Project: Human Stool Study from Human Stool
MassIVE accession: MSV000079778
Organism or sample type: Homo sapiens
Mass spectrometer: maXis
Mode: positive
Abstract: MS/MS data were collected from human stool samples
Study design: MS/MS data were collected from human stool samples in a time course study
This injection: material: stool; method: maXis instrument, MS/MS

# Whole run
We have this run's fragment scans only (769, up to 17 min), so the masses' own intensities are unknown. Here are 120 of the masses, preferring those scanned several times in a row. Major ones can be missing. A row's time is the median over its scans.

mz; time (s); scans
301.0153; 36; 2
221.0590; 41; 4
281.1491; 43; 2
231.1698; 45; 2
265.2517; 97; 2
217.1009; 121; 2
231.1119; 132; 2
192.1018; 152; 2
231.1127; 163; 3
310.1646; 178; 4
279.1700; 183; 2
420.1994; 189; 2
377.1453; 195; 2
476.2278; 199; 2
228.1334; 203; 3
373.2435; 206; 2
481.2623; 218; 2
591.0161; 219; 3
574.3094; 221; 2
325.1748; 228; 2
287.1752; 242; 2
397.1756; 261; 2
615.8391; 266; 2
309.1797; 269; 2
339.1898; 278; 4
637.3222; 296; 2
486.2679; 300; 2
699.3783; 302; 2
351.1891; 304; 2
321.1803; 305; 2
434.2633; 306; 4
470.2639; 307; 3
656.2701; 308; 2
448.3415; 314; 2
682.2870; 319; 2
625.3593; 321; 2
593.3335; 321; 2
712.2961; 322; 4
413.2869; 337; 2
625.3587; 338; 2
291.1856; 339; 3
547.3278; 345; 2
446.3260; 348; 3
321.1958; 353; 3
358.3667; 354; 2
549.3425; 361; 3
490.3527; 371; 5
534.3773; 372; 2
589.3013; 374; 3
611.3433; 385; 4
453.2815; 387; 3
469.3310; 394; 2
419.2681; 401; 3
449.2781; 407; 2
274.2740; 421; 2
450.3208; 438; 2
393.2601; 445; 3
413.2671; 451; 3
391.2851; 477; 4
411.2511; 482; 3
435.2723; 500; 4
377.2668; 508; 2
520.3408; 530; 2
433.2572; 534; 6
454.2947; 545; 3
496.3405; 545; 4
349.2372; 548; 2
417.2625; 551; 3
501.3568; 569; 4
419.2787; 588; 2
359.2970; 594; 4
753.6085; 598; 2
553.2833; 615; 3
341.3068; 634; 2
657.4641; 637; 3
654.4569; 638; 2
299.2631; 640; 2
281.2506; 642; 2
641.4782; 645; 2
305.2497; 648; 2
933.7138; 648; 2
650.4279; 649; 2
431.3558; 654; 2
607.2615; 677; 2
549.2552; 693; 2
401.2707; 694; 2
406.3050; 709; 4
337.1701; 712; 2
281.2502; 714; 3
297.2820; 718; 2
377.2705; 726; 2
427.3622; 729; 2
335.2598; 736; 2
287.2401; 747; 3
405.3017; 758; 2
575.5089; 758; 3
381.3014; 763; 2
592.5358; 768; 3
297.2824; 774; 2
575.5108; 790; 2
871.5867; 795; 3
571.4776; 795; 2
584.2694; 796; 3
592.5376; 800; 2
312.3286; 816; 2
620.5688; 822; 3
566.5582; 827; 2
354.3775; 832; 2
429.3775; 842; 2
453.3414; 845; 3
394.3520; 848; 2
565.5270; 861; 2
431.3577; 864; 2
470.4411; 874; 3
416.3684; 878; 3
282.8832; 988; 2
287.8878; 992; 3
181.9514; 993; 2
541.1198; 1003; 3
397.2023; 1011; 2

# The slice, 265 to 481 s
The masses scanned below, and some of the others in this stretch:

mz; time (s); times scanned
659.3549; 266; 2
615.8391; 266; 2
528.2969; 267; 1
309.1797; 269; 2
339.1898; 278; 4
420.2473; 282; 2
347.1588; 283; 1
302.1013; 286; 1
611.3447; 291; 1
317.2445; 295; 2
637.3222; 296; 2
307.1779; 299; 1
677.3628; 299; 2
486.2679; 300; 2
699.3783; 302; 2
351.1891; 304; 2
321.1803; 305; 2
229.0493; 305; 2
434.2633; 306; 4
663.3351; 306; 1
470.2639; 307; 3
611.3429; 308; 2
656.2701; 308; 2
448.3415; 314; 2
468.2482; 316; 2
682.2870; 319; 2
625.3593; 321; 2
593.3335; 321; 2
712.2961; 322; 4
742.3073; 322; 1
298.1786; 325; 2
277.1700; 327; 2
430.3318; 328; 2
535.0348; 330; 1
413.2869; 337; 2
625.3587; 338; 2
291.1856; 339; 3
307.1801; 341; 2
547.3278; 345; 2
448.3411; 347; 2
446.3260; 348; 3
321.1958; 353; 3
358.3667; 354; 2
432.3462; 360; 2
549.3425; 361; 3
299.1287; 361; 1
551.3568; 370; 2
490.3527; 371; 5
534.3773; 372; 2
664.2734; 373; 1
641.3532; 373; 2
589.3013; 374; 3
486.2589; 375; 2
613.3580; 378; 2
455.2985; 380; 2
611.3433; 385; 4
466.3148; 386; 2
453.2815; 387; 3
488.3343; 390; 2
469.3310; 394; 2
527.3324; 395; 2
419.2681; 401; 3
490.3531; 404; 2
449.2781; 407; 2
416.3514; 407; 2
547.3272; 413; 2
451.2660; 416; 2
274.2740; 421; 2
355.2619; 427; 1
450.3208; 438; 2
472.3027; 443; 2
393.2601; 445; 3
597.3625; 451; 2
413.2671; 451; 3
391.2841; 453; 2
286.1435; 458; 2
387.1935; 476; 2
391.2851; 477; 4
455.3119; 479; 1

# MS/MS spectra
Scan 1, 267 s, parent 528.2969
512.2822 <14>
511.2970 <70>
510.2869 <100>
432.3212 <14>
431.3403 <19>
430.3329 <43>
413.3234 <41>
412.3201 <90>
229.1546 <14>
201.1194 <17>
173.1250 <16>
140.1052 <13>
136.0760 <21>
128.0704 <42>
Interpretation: Losses from the precursor: H2O to 510.2869.

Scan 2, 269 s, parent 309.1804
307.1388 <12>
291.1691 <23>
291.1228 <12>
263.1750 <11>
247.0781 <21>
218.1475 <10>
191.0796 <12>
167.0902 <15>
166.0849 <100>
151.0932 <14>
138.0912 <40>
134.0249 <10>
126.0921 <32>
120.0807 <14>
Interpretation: Ion formula C16H25N2O4+; adduct and structure open. A better scan would help confirm this.

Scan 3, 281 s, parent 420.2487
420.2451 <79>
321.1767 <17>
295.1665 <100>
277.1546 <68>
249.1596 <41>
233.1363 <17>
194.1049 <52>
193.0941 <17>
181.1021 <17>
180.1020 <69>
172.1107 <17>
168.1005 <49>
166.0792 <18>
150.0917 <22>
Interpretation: Formula candidates: C22H34N3O5+ 0.09.

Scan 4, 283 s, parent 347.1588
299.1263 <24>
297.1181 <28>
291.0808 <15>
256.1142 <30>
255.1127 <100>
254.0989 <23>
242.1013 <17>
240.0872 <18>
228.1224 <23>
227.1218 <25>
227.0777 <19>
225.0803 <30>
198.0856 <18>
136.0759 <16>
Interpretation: Best ion formula, uncertain: C18H23N2O5+. This spectrum alone may not be enough to confirm it.
Fragment ions:
  136.0759 C8H10NO+
  228.1224 C11H18NO4+ (C7H5NO lost)
  240.0872 C11H14NO5+ (C7H9N lost)
  242.1013 C11H16NO5+ (C7H7N lost)
  255.1127 C15H15N2O2+ (C3H8O3 lost)

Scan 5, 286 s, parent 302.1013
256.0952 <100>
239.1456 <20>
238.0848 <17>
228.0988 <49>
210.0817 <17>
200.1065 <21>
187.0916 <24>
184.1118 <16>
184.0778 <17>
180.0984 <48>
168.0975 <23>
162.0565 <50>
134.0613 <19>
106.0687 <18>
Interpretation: Best ion formula, uncertain: C16H16NO5+. A better scan would help confirm this.

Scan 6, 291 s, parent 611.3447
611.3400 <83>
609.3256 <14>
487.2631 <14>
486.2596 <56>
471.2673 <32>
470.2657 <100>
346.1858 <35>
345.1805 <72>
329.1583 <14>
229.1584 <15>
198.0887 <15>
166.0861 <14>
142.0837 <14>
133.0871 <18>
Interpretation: Best ion formula, uncertain: C33H47N4O7+. This spectrum alone may not be enough to confirm it.
Fragment ions:
  166.0861 C9H12NO2+
  198.0887 C8H12N3O3+
  470.2657 C26H36N3O5+ (C7H11NO2 lost)
  486.2596 C26H36N3O6+ (C7H11NO lost)
  611.3400 C33H47N4O7+ precursor

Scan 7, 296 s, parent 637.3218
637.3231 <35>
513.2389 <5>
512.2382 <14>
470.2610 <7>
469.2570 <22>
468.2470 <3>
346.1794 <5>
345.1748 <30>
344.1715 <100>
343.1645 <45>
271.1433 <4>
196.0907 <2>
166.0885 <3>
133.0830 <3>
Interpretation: Formula candidates: C34H45N4O8+ 0.10.

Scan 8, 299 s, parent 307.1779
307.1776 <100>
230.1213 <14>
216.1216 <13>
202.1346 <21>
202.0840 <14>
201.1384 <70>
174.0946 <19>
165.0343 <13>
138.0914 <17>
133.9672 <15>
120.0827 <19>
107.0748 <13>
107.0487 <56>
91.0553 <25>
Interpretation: Small ions: 91.0553 C7H7+.

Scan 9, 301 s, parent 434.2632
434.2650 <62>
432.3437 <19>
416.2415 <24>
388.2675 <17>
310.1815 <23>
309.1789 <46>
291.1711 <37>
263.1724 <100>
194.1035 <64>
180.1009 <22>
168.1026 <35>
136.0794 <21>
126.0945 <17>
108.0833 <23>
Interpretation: Best ion formula, uncertain: C23H36N3O5+. A better scan would help confirm this.
Fragment ions:
  168.1026 C9H14NO2+
  194.1035 C7H16NO5+
  291.1711 C16H23N2O3+ (C7H13NO2 lost)
  434.2650 C23H36N3O5+ precursor

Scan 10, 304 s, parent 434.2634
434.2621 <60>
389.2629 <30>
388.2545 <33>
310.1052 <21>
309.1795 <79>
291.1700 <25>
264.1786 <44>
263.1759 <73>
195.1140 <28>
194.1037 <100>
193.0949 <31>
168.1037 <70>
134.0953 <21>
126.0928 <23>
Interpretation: Ion formula C23H36N3O5+; adduct and structure open. A better scan would help confirm this.
Fragment ions:
  126.0928 C7H12NO+
  168.1037 C9H14NO2+
  194.1037 C7H16NO5+
  195.1140 C10H15N2O2+
  263.1759 C15H23N2O2+ (C8H13NO3 lost)
  291.1700 C16H23N2O3+ (C7H13NO2 lost)
  309.1795 C16H25N2O4+ (C7H11NO lost)
  434.2621 C23H36N3O5+ precursor

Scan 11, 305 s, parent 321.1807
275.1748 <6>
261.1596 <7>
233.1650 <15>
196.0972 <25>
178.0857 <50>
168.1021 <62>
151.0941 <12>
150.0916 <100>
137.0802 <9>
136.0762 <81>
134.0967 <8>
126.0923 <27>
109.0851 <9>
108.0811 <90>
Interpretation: Likely formula C17H24N2O4 ([M+H]+, ion C17H25N2O4+).
Fragment ions:
  108.0811 C7H10N+
  126.0923 C7H12NO+ (C10H13NO3 lost)
  134.0967 C9H12N+ (C8H13NO4 lost)
  136.0762 C8H10NO+ (C9H15NO3 lost)
  150.0916 C9H12NO+ (C8H13NO3 lost)
  168.1021 C9H14NO2+ (C8H11NO2 lost)
  178.0857 C10H12NO2+ (C7H13NO2 lost)
  196.0972 C10H14NO3+ (C7H11NO lost)
  233.1650 C14H21N2O+ (C3H4O3 lost)
  261.1596 C15H21N2O2+ (C2H4O2 lost)
  275.1748 C16H23N2O2+ (CH2O2 lost)

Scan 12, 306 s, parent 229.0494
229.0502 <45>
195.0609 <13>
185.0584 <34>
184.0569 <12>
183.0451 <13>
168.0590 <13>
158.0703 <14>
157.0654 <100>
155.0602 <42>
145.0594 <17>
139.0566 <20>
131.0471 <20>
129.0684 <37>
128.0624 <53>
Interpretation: Ion formula C13H9O4+; adduct and structure open.

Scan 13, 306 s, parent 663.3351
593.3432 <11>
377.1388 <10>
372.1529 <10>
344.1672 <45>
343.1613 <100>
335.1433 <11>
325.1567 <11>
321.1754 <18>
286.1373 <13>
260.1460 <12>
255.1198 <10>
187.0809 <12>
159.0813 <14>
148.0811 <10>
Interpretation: Elutes with scan 11, and together they fit one molecule, C17H24N2O4, as [M+H]+ there and [2M+Na]+ here. The ion is then C34H48N4NaO8+.
Fragment ions:
  159.0813 C11H11O+
  187.0809 C4H12N4NaO3+
  372.1529 C17H23N3NaO5+

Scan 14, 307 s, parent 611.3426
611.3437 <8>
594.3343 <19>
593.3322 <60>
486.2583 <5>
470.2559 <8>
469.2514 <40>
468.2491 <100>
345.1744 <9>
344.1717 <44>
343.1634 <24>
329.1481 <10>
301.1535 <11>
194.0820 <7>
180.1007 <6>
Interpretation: Likely formula C33H46N4O7 ([M+H]+, ion C33H47N4O7+). Class: Tetrapyrroles and derivatives.
Fragment ions:
  194.0820 C10H12NO3+
  344.1717 C16H26NO7+
  468.2491 C26H34N3O5+ (C7H13NO2 lost)
  486.2583 C26H36N3O6+ (C7H11NO lost)
  593.3322 C33H45N4O6+ (H2O lost)
  611.3437 C33H47N4O7+ precursor

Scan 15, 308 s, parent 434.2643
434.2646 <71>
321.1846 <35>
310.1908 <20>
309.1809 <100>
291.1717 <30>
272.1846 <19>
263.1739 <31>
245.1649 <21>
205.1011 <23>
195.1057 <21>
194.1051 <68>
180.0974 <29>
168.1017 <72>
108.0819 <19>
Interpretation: Ion formula C23H36N3O5+; adduct and structure open. A better scan would help confirm this.
Fragment ions:
  108.0819 C7H10N+
  168.1017 C9H14NO2+
  180.0974 C5H14N3O4+
  194.1051 C7H16NO5+
  205.1011 C16H13+
  245.1649 C15H21N2O+ (C8H15NO4 lost)
  272.1846 C14H26NO4+ (C9H10N2O lost)
  291.1717 C16H23N2O3+ (C7H13NO2 lost)
  309.1809 C16H25N2O4+ (C7H11NO lost)
  434.2646 C23H36N3O5+ precursor

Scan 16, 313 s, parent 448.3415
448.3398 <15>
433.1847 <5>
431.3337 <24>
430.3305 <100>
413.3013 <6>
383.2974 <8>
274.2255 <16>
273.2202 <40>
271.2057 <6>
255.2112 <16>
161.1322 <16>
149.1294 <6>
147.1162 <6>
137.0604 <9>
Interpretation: Ion formula C27H46NO4+; adduct and structure open. Class: Steroids and steroid derivatives.
Fragment ions:
  137.0604 C8H9O2+
  147.1162 C11H15+
  161.1322 C12H17+
  255.2112 C19H27+ (C8H19NO4 lost)
  271.2057 C19H27O+ (C8H19NO3 lost)
  273.2202 C19H29O+ (C8H17NO3 lost)
  383.2974 C26H39O2+
  430.3305 C27H44NO3+ (H2O lost)
  448.3398 C27H46NO4+ precursor

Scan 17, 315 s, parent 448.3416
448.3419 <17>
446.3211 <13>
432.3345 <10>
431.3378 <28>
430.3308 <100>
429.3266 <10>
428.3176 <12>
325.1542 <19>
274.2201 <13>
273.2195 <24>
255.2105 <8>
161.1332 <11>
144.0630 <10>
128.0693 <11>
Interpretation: Best ion formula, uncertain: C27H46NO4+. Class: Steroids and steroid derivatives.
Fragment ions:
  161.1332 C12H17+
  255.2105 C19H27+ (C8H19NO4 lost)
  274.2201 C18H28NO+ (C9H18O3 lost)
  430.3308 C27H44NO3+ (H2O lost)
  448.3419 C27H46NO4+ precursor

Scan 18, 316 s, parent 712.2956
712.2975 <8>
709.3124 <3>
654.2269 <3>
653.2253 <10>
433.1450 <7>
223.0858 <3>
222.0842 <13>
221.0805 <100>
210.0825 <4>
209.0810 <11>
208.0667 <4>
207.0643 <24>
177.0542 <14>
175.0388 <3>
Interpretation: Best ion formula, uncertain: C37H46NO13+.
Fragment ions:
  177.0542 C10H9O3+
  207.0643 C11H11O4+
  209.0810 C11H13O4+
  221.0805 C12H13O4+
  653.2253 C34H37O13+ (C3H9N lost)
  712.2975 C37H46NO13+ precursor

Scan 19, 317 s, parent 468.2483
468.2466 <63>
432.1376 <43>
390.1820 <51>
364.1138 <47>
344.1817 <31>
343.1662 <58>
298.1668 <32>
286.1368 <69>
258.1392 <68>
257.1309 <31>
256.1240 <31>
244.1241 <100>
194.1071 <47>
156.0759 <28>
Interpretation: Formula candidates: C26H34N3O5+ 0.10.

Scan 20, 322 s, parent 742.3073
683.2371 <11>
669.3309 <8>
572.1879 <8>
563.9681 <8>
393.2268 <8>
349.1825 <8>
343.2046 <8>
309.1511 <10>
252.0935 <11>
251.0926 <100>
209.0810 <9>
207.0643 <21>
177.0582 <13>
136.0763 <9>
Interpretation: Losses from the precursor: C3H9N to 683.2371. Formula candidates: C38H48NO14+ 0.10.

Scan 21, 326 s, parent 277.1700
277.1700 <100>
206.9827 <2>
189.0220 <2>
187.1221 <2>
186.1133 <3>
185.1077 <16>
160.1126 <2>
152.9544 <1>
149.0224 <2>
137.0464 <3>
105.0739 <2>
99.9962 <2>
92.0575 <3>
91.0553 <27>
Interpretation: Ion formula C19H21N2+; adduct and structure open.
Fragment ions:
  91.0553 C7H7+ (C12H14N2 lost)
  160.1126 C11H14N+ (C8H7N lost)
  185.1077 C12H13N2+ (C7H8 lost)
  187.1221 C12H15N2+ (C7H6 lost)
  277.1700 C19H21N2+ precursor

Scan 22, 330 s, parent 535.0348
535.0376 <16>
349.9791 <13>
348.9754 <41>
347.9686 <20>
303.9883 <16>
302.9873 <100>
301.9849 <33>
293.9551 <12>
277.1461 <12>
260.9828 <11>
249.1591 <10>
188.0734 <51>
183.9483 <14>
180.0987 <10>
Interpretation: Formula candidates: C14H21N2O16P2+ 0.10.

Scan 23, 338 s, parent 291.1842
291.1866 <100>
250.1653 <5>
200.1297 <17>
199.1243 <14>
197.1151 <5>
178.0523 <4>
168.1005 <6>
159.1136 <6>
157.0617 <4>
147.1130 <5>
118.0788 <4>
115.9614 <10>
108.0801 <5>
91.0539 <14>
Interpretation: Ion formula C20H23N2+; adduct and structure open. A better scan would help confirm this.

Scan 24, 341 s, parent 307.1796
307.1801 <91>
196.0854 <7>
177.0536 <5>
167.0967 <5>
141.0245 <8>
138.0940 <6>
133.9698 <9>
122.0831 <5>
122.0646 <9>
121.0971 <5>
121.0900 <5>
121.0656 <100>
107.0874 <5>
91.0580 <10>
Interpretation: Best ion formula, uncertain: C20H23N2O+.
Fragment ions:
  107.0874 C8H11+
  121.0656 C8H9O+ (C12H14N2 lost)
  307.1801 C20H23N2O+ precursor

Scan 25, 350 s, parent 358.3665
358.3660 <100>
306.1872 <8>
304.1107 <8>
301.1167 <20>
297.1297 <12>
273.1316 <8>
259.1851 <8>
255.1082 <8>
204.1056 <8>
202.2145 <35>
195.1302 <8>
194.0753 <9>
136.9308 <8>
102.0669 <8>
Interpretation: Best ion formula, uncertain: C22H48NO2+. A better scan would help confirm this.

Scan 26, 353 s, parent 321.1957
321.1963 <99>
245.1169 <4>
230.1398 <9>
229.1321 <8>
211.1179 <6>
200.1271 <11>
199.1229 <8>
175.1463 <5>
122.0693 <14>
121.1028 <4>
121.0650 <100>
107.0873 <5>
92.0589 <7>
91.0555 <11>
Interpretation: Ion formula C21H25N2O+; adduct and structure open.
Fragment ions:
  91.0555 C7H7+
  107.0873 C8H11+
  121.0650 C8H9O+
  199.1229 C13H15N2+ (C8H10O lost)
  321.1963 C21H25N2O+ precursor

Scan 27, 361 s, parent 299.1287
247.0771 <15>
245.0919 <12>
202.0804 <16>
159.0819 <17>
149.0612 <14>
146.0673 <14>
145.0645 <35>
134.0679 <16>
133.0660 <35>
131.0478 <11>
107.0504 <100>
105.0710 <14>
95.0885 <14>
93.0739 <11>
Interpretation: Ion formula C18H19O4+; adduct and structure open.
Structure candidates for C18H18O4 [M+H]+, most likely first:
  Enterolactone, O=C1OCC(Cc2cccc(O)c2)C1Cc1cccc(O)c1: 0.24
  3,4-bis[(4-hydroxyphenyl)methyl]oxolan-2-one, O=C1OCC(Cc2ccc(O)cc2)C1Cc1ccc(O)cc1: 0.04
  other: 0.72
Fragment ions:
  105.0710 C8H9+ (C10H10O4 lost)
  107.0504 C7H7O+ (C11H12O3 lost)
  133.0660 C9H9O+ (C9H10O3 lost)
  145.0645 C10H9O+ (C8H10O3 lost)
  149.0612 C9H9O2+ (C9H10O2 lost)
  159.0819 C11H11O+ (C7H8O3 lost)
  247.0771 C17H11O2+

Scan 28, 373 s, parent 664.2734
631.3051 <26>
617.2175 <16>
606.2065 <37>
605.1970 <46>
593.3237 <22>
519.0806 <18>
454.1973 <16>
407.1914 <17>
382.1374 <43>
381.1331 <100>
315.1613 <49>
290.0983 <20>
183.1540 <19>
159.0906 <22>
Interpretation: No confident match or formula.

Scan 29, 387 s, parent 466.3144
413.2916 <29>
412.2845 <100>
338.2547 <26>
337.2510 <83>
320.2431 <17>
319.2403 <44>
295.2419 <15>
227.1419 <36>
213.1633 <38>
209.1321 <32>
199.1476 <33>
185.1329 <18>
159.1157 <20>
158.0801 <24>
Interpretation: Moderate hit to glycocholic acid, C(=O)(O)CNC(=O)CCC(C)C1CCC2C3C(O)CC4CC(O)CCC4(C)C3CC(O)C12C; C26H43NO6 as [M+H]+. The formula is firmer than the structure. The spectrum does not separate it from glycohyocholic acid (CC(CCC(=O)NCC(=O)O)C1CCC2C3C(O)C(O)C4CC(O)CCC4(C)C3CCC12C). Class: Lipids and lipid-like molecules > Steroids and steroid derivatives.
Fragment ions:
  185.1329 C14H17+
  199.1476 C15H19+
  209.1321 C16H17+
  213.1633 C16H21+
  227.1419 C16H19O+
  319.2403 C24H31+
  337.2510 C24H33O+
  412.2845 C26H38NO3+ (3 H2O lost)
  413.2916 C23H41O6+ (C3H3N lost)

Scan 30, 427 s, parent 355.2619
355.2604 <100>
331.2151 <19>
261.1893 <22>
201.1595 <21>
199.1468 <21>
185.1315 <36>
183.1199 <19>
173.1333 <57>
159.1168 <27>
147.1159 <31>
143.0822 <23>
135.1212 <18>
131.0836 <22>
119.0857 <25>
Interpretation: Formula candidates: C19H35N2O4+ 0.13.

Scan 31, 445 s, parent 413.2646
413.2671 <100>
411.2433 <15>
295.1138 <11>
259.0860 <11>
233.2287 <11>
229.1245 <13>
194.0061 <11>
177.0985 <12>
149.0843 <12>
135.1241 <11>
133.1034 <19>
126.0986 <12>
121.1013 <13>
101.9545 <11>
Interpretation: Ion formula C24H38NaO4+; adduct and structure open. Another ion of the same compound would help confirm this.

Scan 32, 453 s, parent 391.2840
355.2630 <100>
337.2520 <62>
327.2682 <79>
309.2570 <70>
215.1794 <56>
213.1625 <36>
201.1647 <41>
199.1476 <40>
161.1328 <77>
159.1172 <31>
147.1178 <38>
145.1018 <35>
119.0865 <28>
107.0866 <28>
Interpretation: Neutral formula C24H38O4 ([M+H]+); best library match 12-Ketolithocholic acid, SMILES CC12C(=O)CC3C(CCC4CC(O)CCC43C)C1CCC2C(C)CCC(=O)O. Class: Lipids and lipid-like molecules / Steroids and steroid derivatives.
Fragment ions:
  107.0866 C8H11+
  119.0865 C9H11+
  145.1018 C11H13+
  147.1178 C11H15+
  159.1172 C12H15+
  161.1328 C12H17+
  199.1476 C15H19+ (C9H20O4 lost)
  201.1647 C15H21+ (C9H18O4 lost)
  213.1625 C16H21+ (C8H18O4 lost)
  215.1794 C16H23+ (C8H16O4 lost)
  309.2570 C23H33+
  327.2682 C23H35O+ (CH2O2 + H2O lost)
  337.2520 C24H33O+ (3 H2O lost)
  355.2630 C24H35O2+ (2 H2O lost)

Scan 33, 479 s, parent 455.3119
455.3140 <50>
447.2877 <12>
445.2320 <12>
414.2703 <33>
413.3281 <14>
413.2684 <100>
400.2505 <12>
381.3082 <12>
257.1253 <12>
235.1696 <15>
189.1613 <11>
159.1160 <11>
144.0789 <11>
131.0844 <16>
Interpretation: Losses from the precursor: C3H6 to 413.2684. Formula candidates: C24H43N2O6+ 0.10.

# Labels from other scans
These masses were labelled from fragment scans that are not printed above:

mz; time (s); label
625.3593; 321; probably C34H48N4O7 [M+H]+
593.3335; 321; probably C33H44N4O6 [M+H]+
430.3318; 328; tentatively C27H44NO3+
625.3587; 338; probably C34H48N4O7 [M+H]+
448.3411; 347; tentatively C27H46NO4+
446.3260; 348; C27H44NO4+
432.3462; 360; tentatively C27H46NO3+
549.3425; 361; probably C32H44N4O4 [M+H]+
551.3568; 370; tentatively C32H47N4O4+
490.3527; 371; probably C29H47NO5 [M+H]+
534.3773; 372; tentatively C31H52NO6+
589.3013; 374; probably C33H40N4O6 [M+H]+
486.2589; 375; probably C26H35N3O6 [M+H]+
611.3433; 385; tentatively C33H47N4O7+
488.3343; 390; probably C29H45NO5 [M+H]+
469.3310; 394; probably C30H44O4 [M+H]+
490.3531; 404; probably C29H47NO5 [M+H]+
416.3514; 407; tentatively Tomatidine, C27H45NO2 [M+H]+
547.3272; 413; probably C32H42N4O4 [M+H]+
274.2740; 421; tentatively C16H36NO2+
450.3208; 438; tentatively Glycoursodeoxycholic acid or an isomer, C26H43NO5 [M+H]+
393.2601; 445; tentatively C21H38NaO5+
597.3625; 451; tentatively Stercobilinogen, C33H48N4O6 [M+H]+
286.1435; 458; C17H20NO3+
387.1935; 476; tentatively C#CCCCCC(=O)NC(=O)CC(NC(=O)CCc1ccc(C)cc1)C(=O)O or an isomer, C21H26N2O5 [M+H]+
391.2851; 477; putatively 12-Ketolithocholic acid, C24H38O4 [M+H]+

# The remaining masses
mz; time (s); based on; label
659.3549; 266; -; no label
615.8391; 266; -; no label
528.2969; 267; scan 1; no label
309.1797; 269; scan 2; probably C16H25N2O4+
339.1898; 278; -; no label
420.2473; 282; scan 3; no label
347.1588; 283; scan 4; tentatively C18H23N2O5+
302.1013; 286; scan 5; tentatively C16H16NO5+
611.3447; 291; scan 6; tentatively C33H47N4O7+
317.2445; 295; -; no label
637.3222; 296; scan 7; no label
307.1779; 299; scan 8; no label
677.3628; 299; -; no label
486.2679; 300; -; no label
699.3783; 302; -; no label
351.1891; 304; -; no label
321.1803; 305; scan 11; probably C17H24N2O4 [M+H]+
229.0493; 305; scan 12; probably C13H9O4+
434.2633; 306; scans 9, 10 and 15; tentatively C23H36N3O5+
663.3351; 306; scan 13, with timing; probably [2M+Na]+ of the molecule that gives 321.1803 (C17H24N2O4)
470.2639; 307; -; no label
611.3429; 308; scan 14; probably C33H46N4O7 [M+H]+
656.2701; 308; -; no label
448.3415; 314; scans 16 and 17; C27H46NO4+
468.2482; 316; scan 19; no label
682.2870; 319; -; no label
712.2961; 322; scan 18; tentatively C37H46NO13+
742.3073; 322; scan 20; no label
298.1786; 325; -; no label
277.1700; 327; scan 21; C19H21N2+
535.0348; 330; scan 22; no label
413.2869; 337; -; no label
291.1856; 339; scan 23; probably C20H23N2+
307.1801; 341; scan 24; tentatively C20H23N2O+
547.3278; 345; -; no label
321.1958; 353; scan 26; C21H25N2O+
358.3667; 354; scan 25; tentatively C22H48NO2+
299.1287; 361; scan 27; C18H19O4+
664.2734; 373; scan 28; no label
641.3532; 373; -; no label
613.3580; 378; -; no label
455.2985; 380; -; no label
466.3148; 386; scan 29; tentatively glycocholic acid or an isomer, C26H43NO6 [M+H]+
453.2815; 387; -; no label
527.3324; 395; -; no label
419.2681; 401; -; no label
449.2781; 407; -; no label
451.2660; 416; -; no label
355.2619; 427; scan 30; no label
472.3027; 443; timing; probably [M+Na]+ of the molecule that gives 450.3208 (tentatively Glycoursodeoxycholic acid or an isomer)
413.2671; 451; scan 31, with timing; probably [M+Na]+ of the molecule that gives 391.2841 (putatively 12-Ketolithocholic acid)
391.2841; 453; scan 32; putatively 12-Ketolithocholic acid, C24H38O4 [M+H]+
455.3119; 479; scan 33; no label

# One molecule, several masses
- At 305 s, 2 masses probably come from one molecule, C17H24N2O4: 321.1803 [M+H]+ and 663.3351 [2M+Na]+.
- At 438 s, 2 masses probably come from one molecule, tentatively Glycoursodeoxycholic acid or an isomer (C26H43NO5): 450.3208 [M+H]+ and 472.3027 [M+Na]+.
- At 453 s, 2 masses probably come from one molecule, putatively 12-Ketolithocholic acid (C24H38O4): 391.2841 [M+H]+ and 413.2671 [M+Na]+.